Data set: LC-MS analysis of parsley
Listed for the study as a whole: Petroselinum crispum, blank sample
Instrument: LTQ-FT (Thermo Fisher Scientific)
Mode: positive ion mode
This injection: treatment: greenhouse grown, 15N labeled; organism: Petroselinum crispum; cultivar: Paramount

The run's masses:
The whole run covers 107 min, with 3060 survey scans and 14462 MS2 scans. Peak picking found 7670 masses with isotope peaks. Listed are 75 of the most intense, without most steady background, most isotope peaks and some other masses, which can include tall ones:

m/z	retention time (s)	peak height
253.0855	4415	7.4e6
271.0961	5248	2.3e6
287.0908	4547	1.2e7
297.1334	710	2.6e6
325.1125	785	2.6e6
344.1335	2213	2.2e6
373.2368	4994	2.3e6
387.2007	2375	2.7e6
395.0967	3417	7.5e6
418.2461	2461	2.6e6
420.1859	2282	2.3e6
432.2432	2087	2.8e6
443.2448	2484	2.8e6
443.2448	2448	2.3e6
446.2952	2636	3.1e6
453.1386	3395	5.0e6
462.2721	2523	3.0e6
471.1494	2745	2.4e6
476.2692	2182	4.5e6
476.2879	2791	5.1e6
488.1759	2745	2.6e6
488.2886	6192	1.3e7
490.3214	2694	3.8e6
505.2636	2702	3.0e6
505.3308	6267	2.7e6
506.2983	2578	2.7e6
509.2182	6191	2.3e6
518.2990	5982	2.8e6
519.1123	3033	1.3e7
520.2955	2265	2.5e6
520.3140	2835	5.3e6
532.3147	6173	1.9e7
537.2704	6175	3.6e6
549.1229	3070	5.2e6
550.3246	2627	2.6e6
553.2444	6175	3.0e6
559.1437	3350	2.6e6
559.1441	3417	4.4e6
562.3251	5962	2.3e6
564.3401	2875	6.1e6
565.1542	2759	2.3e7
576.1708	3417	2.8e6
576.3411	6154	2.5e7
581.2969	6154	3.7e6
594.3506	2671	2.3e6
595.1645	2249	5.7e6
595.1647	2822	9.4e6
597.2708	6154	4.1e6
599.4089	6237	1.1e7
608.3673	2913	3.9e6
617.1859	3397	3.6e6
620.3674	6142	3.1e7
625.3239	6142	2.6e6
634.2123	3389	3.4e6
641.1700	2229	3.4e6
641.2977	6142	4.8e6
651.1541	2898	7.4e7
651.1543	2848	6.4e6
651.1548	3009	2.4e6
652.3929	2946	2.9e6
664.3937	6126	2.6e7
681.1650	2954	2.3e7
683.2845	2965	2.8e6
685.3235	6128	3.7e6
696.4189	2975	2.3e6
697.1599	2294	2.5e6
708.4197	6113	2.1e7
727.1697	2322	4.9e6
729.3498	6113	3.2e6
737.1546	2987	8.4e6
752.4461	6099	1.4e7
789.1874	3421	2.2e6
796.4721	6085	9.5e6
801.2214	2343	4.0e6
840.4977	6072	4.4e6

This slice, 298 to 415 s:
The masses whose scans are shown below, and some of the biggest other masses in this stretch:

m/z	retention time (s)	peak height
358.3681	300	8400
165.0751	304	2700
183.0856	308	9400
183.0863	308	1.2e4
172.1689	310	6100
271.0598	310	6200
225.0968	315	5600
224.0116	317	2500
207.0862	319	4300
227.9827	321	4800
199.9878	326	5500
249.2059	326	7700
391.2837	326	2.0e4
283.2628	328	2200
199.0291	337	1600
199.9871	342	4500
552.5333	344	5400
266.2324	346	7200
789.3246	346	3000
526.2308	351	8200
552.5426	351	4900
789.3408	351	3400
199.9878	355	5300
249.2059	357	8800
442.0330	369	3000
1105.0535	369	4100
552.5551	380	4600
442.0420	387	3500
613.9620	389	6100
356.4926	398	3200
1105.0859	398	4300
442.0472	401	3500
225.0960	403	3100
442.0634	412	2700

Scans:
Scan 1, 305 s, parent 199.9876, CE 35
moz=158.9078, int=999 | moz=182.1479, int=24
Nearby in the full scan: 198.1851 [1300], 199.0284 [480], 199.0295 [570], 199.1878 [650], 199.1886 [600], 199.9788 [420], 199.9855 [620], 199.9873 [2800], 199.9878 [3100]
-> Reads as inorganic or metal-containing ion. The spectrum may be mixed.

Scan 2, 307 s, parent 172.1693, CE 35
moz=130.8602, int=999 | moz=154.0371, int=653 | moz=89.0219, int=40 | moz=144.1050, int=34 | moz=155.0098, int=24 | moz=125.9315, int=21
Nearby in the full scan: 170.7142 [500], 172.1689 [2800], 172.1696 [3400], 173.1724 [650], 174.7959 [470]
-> Tentative composition C10H22NO+. A better scan would help confirm this. Much of the strong signal is not assigned to this ion.

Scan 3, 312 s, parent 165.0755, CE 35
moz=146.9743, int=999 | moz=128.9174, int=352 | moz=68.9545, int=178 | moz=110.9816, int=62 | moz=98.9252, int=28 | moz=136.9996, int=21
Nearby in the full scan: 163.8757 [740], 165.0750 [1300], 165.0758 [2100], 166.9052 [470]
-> Tentative composition C6H13O5+. Much of the strong signal is not assigned to this ion.

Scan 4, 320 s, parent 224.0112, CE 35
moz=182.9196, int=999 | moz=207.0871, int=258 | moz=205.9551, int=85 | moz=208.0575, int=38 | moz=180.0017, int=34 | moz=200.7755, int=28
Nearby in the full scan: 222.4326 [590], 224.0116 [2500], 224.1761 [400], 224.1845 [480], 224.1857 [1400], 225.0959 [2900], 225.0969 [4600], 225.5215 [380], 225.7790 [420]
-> Reads as inorganic or metal-containing ion. A better scan would help confirm this.

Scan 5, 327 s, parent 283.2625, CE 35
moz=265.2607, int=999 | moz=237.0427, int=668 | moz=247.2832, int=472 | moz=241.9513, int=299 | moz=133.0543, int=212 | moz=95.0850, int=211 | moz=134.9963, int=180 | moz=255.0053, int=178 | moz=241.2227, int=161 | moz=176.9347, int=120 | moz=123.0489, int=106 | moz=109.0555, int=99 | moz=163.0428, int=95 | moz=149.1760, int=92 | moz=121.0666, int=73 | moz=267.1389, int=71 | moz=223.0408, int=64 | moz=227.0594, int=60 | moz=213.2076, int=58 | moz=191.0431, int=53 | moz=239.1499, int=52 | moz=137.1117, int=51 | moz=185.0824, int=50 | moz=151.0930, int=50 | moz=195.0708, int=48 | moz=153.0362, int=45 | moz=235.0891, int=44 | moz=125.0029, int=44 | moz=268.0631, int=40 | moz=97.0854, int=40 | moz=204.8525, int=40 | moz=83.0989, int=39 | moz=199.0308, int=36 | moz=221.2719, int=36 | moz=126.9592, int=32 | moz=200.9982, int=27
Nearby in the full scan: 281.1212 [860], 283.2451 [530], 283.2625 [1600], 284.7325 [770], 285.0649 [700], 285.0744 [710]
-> Tentative composition C18H35O2+. Much of the strong signal is not assigned to this ion.

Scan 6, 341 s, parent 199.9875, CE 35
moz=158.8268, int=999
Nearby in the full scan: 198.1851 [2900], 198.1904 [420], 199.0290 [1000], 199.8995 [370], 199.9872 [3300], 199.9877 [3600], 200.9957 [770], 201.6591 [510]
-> Reads as inorganic or metal-containing ion. A better scan would help confirm this. The spectrum may be mixed.

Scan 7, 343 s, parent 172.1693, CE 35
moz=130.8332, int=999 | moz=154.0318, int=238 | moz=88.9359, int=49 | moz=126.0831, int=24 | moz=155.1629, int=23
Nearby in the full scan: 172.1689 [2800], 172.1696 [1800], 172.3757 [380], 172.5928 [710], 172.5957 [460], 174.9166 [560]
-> Tentative composition C10H22NO+. A better scan would help confirm this. Much of the strong signal is not assigned to this ion. The spectrum may be mixed.

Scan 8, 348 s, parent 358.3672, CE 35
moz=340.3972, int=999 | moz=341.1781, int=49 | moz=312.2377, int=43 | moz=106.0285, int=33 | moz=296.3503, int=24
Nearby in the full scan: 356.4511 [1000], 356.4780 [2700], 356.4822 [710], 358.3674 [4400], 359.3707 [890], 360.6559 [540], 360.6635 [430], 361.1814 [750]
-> Tentative composition C22H48NO2+. Much of the strong signal is not assigned to this ion.

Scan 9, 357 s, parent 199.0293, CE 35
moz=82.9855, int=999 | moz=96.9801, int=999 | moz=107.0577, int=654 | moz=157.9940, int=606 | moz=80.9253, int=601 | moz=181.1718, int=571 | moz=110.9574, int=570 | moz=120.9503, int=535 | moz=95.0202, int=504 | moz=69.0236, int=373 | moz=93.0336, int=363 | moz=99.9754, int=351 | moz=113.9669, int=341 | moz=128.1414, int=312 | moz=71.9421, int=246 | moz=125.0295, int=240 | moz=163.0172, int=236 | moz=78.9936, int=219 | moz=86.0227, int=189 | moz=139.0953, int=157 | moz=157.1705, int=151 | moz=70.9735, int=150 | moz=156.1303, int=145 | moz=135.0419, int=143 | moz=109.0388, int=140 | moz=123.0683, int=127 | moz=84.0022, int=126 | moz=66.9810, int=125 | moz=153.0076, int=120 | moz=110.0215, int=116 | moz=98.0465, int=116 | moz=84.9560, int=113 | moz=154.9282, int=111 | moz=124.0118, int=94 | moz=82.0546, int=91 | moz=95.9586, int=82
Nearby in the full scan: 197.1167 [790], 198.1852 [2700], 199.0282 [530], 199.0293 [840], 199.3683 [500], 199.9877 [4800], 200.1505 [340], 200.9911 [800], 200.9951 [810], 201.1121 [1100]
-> No confident formula. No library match. The spectrum may be mixed.

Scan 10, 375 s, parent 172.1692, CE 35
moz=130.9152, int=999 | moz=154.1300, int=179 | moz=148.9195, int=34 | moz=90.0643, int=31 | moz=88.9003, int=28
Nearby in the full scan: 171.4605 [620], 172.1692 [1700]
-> Tentative composition C10H22NO+. Much of the strong signal is not assigned to this ion.

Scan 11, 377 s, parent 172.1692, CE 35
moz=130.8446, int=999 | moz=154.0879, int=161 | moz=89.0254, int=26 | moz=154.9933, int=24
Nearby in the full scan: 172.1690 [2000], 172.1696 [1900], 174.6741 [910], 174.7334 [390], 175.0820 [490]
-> Tentative composition C10H22NO+. A better scan would help confirm this. Much of the strong signal is not assigned to this ion.

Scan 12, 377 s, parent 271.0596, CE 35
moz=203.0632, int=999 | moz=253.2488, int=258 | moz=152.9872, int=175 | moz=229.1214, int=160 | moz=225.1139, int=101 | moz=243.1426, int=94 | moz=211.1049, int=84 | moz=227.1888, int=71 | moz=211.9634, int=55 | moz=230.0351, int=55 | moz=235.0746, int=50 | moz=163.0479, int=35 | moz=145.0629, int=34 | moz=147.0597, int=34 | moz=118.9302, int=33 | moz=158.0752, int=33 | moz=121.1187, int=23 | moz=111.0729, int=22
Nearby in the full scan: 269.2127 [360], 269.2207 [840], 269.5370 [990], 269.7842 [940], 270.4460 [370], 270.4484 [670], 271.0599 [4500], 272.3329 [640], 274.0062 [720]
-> Tentative composition C15H11O5+. A better scan would help confirm this. Much of the strong signal is not assigned to this ion.

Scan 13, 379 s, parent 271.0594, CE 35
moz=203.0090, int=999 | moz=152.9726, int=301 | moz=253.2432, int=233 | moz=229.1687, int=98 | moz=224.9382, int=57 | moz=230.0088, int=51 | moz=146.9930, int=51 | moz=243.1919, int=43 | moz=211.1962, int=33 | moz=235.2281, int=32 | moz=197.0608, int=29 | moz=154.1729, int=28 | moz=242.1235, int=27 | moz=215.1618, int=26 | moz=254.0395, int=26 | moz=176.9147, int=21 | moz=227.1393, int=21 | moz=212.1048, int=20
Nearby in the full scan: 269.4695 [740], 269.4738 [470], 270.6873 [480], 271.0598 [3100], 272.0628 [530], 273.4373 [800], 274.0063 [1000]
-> Tentative composition C15H11O5+. A better scan would help confirm this. Much of the strong signal is not assigned to this ion.

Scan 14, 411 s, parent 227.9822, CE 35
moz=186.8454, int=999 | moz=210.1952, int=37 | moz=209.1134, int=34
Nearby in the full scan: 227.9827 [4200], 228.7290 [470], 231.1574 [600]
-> Reads as inorganic or metal-containing ion. A better scan would help confirm this.

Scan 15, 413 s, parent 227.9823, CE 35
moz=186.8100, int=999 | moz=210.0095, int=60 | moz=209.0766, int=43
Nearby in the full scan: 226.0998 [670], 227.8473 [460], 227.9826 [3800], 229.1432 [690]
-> Reads as inorganic or metal-containing ion. A better scan would help confirm this.

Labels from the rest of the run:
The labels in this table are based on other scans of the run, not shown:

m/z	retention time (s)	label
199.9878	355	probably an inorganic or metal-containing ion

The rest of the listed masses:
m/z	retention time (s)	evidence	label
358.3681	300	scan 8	tentatively C22H48NO2+ (the spectrum may be mixed)
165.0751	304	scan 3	tentatively C6H13O5+ (the spectrum may be mixed)
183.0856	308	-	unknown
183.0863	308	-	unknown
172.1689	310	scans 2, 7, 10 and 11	tentatively C10H22NO+ (the spectrum may be mixed)
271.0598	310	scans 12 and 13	tentatively C15H11O5+ (the spectrum may be mixed)
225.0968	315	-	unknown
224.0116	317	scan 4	probably an inorganic or metal-containing ion
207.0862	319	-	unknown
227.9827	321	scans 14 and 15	probably an inorganic or metal-containing ion
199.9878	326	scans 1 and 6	probably an inorganic or metal-containing ion
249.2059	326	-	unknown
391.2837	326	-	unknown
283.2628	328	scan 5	tentatively C18H35O2+ (the spectrum may be mixed)
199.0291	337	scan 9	unknown
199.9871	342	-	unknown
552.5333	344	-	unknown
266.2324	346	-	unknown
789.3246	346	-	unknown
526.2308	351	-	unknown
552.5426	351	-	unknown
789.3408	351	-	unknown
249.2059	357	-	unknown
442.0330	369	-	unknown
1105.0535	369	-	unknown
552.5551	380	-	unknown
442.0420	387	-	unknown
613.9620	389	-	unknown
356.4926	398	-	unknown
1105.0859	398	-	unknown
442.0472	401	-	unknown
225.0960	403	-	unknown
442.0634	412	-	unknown